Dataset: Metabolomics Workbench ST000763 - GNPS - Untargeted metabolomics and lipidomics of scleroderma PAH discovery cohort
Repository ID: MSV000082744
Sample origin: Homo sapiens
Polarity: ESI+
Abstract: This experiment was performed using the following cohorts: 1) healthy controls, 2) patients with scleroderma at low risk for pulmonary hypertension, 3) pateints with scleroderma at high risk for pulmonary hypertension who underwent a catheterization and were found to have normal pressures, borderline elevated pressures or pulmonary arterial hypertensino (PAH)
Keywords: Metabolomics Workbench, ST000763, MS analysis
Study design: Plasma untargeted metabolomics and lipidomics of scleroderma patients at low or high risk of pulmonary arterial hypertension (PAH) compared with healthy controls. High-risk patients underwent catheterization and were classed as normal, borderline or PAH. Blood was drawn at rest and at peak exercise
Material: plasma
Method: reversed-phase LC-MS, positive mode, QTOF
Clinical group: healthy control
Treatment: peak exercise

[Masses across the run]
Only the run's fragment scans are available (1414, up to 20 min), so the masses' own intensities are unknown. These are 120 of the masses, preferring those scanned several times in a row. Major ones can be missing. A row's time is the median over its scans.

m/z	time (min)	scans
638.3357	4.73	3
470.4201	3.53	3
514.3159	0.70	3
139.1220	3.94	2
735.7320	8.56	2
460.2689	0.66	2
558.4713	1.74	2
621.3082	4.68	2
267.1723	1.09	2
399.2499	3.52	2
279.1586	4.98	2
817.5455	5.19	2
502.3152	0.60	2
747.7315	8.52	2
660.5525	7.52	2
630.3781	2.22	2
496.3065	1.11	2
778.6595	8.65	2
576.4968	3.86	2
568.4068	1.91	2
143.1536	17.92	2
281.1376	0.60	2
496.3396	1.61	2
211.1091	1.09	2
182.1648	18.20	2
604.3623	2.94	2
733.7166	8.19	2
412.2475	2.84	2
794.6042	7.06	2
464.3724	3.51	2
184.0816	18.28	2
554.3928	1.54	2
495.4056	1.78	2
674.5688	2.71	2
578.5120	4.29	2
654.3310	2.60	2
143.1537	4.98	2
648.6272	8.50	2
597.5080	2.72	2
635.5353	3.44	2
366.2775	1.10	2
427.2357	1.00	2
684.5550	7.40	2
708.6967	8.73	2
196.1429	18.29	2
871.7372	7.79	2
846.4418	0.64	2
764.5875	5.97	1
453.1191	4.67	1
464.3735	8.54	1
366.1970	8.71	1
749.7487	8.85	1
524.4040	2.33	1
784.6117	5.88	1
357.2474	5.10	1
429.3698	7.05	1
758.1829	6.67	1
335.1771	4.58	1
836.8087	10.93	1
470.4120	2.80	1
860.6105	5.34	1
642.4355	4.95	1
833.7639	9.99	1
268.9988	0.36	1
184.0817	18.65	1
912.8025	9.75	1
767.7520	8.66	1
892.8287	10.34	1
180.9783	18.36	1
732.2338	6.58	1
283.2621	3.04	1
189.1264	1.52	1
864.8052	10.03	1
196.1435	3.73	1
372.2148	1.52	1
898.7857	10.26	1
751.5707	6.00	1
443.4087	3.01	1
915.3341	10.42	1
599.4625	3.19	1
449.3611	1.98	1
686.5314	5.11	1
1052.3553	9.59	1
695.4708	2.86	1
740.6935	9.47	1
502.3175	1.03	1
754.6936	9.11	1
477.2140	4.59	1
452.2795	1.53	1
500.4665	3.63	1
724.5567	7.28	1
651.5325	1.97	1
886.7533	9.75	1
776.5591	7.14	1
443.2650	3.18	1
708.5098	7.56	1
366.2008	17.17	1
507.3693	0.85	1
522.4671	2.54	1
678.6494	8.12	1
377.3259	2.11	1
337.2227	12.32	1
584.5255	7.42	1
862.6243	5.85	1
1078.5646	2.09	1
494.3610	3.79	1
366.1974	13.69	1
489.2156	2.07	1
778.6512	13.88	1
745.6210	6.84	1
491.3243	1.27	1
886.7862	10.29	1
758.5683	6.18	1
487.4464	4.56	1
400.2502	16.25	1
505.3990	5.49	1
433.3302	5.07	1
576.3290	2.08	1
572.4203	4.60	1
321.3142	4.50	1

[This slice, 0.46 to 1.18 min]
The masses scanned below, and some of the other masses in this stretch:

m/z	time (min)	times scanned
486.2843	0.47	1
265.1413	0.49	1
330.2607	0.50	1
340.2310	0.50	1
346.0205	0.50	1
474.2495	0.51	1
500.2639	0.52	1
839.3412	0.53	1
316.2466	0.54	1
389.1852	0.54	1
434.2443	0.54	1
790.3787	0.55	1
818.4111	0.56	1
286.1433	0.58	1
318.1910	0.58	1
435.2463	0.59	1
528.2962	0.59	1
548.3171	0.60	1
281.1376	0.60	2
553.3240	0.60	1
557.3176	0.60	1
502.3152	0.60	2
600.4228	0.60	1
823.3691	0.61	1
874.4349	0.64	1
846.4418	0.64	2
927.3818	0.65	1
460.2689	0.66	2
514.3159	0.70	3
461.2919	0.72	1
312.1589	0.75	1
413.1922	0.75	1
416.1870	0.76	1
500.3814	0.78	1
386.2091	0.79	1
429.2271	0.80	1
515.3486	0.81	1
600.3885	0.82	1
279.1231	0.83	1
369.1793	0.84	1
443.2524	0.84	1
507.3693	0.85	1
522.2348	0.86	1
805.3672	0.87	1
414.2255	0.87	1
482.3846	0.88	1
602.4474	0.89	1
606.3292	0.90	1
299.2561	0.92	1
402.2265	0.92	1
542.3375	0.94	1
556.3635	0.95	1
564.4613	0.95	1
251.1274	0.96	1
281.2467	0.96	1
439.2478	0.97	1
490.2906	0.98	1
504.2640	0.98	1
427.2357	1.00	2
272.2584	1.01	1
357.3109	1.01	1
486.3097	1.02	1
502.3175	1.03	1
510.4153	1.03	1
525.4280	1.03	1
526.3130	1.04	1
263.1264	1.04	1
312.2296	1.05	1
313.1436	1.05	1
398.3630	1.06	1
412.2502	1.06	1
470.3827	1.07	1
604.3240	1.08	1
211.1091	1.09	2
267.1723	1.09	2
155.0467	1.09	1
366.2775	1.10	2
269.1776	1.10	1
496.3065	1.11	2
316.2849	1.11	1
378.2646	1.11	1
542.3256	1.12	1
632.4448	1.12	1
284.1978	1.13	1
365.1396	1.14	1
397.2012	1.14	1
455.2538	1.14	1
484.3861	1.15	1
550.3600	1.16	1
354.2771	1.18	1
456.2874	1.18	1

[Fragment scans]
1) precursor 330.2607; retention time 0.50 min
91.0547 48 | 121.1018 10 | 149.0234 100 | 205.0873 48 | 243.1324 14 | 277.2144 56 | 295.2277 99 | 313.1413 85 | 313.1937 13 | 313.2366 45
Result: Fragments with one fitting formula: 121.1018 C9H13+, 91.0547 C7H7+. Often a marker: 91.0547 (benzyl or tropylium); isomers are possible. Formula: undetermined. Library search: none.

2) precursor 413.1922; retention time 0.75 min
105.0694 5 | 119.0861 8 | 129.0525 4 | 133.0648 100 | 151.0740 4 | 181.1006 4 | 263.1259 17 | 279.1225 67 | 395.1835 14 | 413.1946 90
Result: Neutral losses: H2O to 395.1835. Assigned product ions: 395.1835 C24H27O5+, 279.1225 C15H19O5+, 181.1006 C14H13+, 133.0648 C9H9O+, 119.0861 C9H11+, 105.0694 C8H9+. Likely formula C24H28O6 ([M+H]+, ion C24H29O6+). (p = 0.88)

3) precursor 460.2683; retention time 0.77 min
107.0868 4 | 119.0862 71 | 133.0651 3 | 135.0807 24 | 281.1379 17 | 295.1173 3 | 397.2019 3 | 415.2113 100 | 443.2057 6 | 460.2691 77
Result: Neutral losses: C2H7N to 415.2113. Best ion formula, uncertain: C26H38NO6+. (p = 0.59)

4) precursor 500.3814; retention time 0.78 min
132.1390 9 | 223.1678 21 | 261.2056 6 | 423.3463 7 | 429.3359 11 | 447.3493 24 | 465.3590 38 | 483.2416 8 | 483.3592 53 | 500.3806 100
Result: Best ion formula, uncertain: C24H54NO9+. The call may need more than this one scan.

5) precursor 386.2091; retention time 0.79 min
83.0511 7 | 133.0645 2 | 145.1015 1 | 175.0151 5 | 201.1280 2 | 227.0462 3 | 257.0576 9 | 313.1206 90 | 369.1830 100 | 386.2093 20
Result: Neutral losses: NH3 to 369.1830. Assigned product ions: 369.1830 C19H30O5P+, 313.1206 C15H22O5P+, 257.0576 C11H14O5P+, 175.0151 C6H8O4P+. Best ion formula, uncertain: C19H33NO5P+. (p = 0.57)

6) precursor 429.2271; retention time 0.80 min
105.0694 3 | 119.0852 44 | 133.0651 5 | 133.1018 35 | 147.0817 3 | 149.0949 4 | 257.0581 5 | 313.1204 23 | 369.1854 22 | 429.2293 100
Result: Fragments with one fitting formula: 133.1018 C10H13+, 119.0852 C9H11+. Formula: undetermined. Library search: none.

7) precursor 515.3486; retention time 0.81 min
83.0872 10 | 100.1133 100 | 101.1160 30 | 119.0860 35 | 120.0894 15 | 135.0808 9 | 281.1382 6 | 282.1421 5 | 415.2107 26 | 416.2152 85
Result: Fragments with one fitting formula: 119.0860 C9H11+, 100.1133 C6H14N+. Formula: undetermined. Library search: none.

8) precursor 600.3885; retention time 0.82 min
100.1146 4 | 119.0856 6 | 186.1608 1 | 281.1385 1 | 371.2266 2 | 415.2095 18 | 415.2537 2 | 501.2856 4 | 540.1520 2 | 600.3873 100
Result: Fragments with one fitting formula: 119.0856 C9H11+. Formula: undetermined. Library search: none.

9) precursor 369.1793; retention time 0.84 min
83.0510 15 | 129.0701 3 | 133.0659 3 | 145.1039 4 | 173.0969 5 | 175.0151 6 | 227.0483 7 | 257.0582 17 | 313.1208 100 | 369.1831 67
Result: Assigned ions: 313.1208 C17H17N2O4+, 173.0969 C12H13O+. Best ion formula, uncertain: C21H25N2O4+. (p = 0.73)

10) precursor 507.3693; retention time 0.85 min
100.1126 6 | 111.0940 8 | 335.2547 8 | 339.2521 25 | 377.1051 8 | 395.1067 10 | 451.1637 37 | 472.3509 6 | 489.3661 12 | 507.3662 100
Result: Fragments with one fitting formula: 100.1126 C6H14N+. Formula: undetermined. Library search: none.

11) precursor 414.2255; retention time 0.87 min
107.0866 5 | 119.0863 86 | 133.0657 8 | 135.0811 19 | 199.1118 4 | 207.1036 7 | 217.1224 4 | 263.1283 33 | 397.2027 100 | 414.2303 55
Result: Fragments: 397.2027 C24H29O5+, 263.1283 C15H19O4+, 135.0811 C9H11O+, 133.0657 C9H9O+, 119.0863 C9H11+, 107.0866 C8H11+. Likely formula C24H28O5 ([M+NH4]+, ion C24H32NO5+). (p = 0.88)

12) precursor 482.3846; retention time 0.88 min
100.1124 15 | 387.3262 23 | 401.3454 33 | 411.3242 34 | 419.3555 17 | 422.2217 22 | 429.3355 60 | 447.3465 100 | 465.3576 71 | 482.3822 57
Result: Neutral losses: NH3 to 465.3576, H2O + NH3 to 447.3465. Fragment formulas: 465.3576 C28H49O5+, 447.3465 C28H47O4+, 429.3355 C28H45O3+, 419.3555 C27H47O3+, 411.3242 C28H43O2+, 387.3262 C26H43O2+. Likely formula C28H48O5 ([M+NH4]+, ion C28H52NO5+). (p = 0.82)

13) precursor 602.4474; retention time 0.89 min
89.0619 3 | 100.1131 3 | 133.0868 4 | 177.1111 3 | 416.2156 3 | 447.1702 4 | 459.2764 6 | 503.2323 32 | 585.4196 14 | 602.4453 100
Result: Neutral losses: NH3 to 585.4196. Fragments with one fitting formula: 133.0868 C6H13O3+, 100.1131 C6H14N+. Formula: undetermined. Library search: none.

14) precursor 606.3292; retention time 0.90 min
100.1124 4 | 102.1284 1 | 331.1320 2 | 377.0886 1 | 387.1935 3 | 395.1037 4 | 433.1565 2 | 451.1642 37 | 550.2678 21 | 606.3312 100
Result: Neutral losses: C4H8 to 550.2678. Fragments with one fitting formula: 100.1124 C6H14N+. Ranked ion formulas (unconfirmed): C29H52NO10S+, score 0.15. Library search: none.

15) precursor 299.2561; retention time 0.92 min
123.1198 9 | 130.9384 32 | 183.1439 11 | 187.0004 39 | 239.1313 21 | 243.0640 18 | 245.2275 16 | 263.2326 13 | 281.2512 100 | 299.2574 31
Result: Best ion formula, uncertain: C18H35O3+. A better scan would help confirm this. Some main peaks are unassigned, so the spectrum may be mixed.

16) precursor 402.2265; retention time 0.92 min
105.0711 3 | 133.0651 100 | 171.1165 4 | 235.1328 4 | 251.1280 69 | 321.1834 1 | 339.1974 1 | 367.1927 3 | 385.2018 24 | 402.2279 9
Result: Neutral losses: NH3 to 385.2018. Peaks explained: 251.1280 C14H19O4+, 133.0651 C9H9O+. Best ion formula, uncertain: C23H32NO5+. (p = 0.67)

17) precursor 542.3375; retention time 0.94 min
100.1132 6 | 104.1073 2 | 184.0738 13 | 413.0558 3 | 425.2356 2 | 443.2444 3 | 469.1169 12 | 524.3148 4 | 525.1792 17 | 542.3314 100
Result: Fragments with one fitting formula: 104.1073 C5H14NO+, 100.1132 C6H14N+. Formula: undetermined. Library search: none.

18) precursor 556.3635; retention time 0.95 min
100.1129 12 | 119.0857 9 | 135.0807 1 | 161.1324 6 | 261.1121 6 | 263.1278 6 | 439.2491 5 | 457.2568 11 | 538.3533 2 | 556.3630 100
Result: Neutral losses: H2O to 538.3533. Ranked ion formulas (unconfirmed): C33H50NO6+, score 0.75; C26H55NO9P+, score 0.22. Under C33H50NO6+: peaks explained: 457.2568 C27H37O6+, 119.0857 C9H11+, 100.1129 C6H14N+. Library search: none.

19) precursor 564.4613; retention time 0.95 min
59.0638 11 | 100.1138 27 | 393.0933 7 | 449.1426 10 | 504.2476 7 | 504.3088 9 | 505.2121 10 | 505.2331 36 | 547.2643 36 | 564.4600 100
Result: Formula: undetermined. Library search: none.

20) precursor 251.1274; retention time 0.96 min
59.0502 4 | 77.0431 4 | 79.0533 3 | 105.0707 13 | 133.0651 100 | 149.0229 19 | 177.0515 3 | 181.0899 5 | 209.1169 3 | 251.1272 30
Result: Neutral losses: C6H10O4 to 105.0707. Likely formula C14H18O4 ([M+H]+, ion C14H19O4+). (p = 0.81)

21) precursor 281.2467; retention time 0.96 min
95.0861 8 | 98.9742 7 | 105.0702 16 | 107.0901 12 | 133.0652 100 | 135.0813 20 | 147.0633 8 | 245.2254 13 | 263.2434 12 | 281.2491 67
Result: Neutral losses: 2 H2O to 245.2254. The ion is C18H33O2+. A better scan would help confirm this.

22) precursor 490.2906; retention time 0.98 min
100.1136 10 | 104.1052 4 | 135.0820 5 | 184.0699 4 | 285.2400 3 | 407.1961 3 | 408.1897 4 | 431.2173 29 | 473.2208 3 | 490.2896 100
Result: Neutral losses: C3H9N to 431.2173. Likely the lipid LPC 14:0 (C22H46NO7P, [M+Na]+). (p = 0.89)

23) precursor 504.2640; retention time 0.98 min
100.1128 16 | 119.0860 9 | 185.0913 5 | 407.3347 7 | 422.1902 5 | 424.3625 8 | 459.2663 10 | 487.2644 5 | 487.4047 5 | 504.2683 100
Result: Fragments with one fitting formula: 119.0860 C9H11+, 100.1128 C6H14N+. Formula: undetermined. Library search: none.

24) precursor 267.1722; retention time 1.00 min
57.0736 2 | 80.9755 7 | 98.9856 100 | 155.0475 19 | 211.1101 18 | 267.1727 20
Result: Neutral losses: C4H8 to 211.1101. Ranked ion formulas (unconfirmed): C14H28KO2+, score 0.21. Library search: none.

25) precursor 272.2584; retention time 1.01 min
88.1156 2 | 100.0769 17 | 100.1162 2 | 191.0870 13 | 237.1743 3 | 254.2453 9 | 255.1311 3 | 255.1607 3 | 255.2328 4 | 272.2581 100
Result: Neutral losses: NH3 to 255.2328. Peaks explained: 255.2328 C16H31O2+, 100.0769 C5H10NO+. Likely formula C16H33NO2 ([M+H]+, ion C16H34NO2+).

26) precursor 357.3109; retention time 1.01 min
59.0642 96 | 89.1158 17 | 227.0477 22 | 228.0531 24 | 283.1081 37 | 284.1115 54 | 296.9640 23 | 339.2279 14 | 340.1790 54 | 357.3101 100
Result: Best ion formula, uncertain: C20H41N2O3+. Another ion of the same compound would help confirm this. Some main peaks are unassigned, so the spectrum may be mixed.

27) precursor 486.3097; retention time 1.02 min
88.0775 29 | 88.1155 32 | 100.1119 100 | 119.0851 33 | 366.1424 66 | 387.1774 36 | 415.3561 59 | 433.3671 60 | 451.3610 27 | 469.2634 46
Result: Fragments with one fitting formula: 119.0851 C9H11+, 100.1119 C6H14N+. Formula: undetermined. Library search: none.

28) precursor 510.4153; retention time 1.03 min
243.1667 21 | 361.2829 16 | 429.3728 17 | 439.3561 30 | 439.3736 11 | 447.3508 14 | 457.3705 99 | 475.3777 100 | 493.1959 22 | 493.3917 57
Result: Assigned product ions: 493.3917 C30H53O5+, 475.3777 C30H51O4+, 457.3705 C30H49O3+, 439.3561 C30H47O2+. The ion is C30H56NO5+. (p = 0.93)

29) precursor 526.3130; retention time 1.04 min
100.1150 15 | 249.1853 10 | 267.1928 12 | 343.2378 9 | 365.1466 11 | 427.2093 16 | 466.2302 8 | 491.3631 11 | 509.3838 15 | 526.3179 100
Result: Formula: undetermined. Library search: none.

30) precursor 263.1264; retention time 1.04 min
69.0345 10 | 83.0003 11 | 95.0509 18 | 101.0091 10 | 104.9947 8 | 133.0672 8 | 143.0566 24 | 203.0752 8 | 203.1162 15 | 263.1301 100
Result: Best ion formula, uncertain: C15H19O4+. A better scan would help confirm this.

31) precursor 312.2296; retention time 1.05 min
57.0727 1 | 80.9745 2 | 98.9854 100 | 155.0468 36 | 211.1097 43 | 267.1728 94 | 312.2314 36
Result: Neutral losses: C2H7N to 267.1728. Assigned ions: 267.1728 C12H28O4P+, 211.1097 C8H20O4P+, 155.0468 C4H12O4P+, 98.9854 H4O4P+. Likely formula C14H31O4P ([M+NH4]+, ion C14H35NO4P+). (p = 0.71).
Possible structures for C14H31O4P [M+NH4]+ (probability):
  dibutyl hexyl phosphate, CCCCCCOP(=O)(OCCCC)OCCCC 11%
  butyl ethyl octyl phosphate, CCCCCCCCOP(=O)(OCC)OCCCC 4%
  none of these 85%

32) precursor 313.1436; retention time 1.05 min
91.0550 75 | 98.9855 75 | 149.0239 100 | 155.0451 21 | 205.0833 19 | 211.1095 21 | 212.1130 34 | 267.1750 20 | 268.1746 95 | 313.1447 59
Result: Peaks explained: 149.0239 C8H5O3+, 91.0550 C7H7+. The ion is C19H21O4+. May be an in-source fragment. Some main peaks are unassigned, so the spectrum may be mixed.

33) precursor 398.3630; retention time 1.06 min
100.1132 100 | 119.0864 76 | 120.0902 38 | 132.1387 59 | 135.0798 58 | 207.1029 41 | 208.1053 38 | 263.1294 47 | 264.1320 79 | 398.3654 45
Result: The ion is C24H48NO3+. A better scan would help confirm this. (p = 0.94)

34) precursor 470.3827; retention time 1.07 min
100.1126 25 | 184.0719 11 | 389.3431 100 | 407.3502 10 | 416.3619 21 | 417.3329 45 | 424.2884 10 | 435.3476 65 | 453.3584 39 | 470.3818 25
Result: Assigned ions: 435.3476 C27H47O4+, 389.3431 C26H45O2+. The ion is C27H52NO5+. (p = 0.94)

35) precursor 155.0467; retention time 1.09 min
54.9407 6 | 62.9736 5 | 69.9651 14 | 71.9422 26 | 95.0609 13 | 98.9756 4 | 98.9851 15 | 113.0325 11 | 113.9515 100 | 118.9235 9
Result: Likely inorganic or metal-containing ion. May be an in-source fragment. (p = 0.80)

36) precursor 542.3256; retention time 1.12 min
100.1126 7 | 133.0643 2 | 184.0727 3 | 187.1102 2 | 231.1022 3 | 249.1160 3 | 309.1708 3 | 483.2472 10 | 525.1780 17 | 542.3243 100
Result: Assigned ions: 231.1022 C14H15O3+, 184.0727 C5H15NO4P+, 133.0643 C9H9O+, 100.1126 C6H14N+. Best ion formula, uncertain: C28H49NO7P+.

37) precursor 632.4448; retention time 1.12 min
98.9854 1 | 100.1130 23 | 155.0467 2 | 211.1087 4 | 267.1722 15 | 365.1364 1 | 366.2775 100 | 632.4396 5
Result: Fragments with one fitting formula: 100.1130 C6H14N+. Ranked ion formulas (unconfirmed): C37H63NO5P+, score 0.12. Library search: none.

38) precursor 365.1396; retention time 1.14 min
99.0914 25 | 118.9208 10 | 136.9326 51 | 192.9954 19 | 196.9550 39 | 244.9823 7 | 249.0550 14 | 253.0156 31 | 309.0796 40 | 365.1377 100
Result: Neutral losses: C4H8 to 309.0796. Fragments with one fitting formula: 99.0914 C5H11N2+. Formula: undetermined. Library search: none.

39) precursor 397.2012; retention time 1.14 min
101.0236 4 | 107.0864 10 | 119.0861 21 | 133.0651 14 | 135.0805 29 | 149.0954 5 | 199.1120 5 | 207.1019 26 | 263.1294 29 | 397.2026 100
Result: Assigned ions: 263.1294 C15H19O4+, 207.1019 C12H15O3+, 135.0805 C9H11O+, 133.0651 C9H9O+, 119.0861 C9H11+, 107.0864 C8H11+. Best ion formula, uncertain: C24H29O5+. (p = 0.58).
Possible structures for C24H30O6 [M+H-H2O]+ (probability):
  Dimethyldibenzylidene sorbitol, Cc1ccc(C2OC3COC(c4ccc(C)c(C)c4)OC3C(C(O)CO)O2)cc1C 10%
  Cc1cc(C)cc(C2OC3COC(c4cc(C)cc(C)c4)OC3C(C(O)CO)O2)c1 3%
  none of these 87%

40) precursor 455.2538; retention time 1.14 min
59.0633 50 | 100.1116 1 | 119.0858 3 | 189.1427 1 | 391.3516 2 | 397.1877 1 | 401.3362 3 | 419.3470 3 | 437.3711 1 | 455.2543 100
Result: Best ion formula, uncertain: C26H35N2O5+. Another ion of the same compound would help confirm this.

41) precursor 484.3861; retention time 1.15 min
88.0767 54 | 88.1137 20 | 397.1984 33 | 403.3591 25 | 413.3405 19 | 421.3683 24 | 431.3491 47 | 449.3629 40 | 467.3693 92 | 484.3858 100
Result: Best ion formula, uncertain: C24H54NO8+. A better scan would help confirm this.

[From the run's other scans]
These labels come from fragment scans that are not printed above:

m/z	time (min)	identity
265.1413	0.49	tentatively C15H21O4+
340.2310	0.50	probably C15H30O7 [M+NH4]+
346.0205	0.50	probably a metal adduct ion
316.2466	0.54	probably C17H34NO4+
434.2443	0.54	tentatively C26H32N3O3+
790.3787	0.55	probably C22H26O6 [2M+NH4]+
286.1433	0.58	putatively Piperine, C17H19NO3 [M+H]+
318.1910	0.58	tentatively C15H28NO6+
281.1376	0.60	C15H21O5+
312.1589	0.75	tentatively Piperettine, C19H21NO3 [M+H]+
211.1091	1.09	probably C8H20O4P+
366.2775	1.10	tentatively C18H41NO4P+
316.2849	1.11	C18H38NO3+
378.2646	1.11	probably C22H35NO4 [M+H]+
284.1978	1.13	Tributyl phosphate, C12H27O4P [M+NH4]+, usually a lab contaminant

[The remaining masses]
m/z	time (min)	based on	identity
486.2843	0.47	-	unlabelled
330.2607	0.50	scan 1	unlabelled
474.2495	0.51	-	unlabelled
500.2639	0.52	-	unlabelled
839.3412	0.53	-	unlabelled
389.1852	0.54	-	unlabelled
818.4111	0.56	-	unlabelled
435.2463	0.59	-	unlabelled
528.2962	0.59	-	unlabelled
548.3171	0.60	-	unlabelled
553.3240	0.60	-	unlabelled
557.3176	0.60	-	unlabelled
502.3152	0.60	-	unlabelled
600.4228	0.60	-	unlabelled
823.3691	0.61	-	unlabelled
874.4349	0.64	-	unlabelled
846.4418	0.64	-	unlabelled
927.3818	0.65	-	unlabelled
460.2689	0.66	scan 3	tentatively C26H38NO6+
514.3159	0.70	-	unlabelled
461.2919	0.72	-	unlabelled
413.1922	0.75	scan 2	probably C24H28O6 [M+H]+
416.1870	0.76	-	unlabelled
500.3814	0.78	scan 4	tentatively C24H54NO9+
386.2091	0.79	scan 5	tentatively C19H33NO5P+
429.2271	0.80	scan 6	unlabelled
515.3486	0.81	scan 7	unlabelled
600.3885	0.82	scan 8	unlabelled
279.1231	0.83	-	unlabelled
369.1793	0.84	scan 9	tentatively C21H25N2O4+
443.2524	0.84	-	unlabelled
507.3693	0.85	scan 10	unlabelled
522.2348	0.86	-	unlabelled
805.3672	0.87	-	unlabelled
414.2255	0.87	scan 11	probably C24H28O5 [M+NH4]+
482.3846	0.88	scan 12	probably C28H48O5 [M+NH4]+
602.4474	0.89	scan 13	unlabelled
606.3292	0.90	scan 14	unlabelled
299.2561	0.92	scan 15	tentatively C18H35O3+ (the spectrum may be mixed)
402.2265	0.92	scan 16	tentatively C23H32NO5+
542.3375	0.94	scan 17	unlabelled
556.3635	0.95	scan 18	unlabelled
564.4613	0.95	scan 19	unlabelled
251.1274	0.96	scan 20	probably C14H18O4 [M+H]+
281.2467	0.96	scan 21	probably C18H33O2+
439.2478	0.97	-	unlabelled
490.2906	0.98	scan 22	likely LPC 14:0, C22H46NO7P [M+Na]+
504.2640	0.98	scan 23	unlabelled
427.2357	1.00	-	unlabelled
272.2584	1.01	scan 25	probably C16H33NO2 [M+H]+
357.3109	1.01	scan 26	tentatively C20H41N2O3+ (the spectrum may be mixed)
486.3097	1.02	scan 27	unlabelled
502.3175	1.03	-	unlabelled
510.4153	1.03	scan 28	C30H56NO5+
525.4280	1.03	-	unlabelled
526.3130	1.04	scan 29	unlabelled
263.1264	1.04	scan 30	tentatively C15H19O4+
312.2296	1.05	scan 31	probably C14H31O4P [M+NH4]+
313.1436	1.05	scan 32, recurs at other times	probably C19H21O4+ (the spectrum may be mixed) (perhaps background, or a peak's tail)
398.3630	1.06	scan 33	probably C24H48NO3+
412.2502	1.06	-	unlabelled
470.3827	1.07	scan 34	C27H52NO5+
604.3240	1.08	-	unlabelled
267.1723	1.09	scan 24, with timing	probably [M+H]+ of the molecule that gives 284.1978 (Tributyl phosphate), usually a lab contaminant
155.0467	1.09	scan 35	probably an inorganic or metal-containing ion
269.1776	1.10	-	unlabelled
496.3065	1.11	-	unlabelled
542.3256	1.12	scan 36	tentatively C28H49NO7P+
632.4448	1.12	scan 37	unlabelled
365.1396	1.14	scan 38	unlabelled
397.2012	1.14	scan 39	tentatively C24H29O5+
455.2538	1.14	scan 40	tentatively C26H35N2O5+
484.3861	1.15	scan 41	tentatively C24H54NO8+
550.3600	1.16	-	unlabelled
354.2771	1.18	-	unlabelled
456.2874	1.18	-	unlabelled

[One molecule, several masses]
- At 1.13 min, 2 masses probably come from one molecule, Tributyl phosphate (C12H27O4P), usually a lab contaminant: 284.1978 [M+NH4]+ and 267.1723 [M+H]+.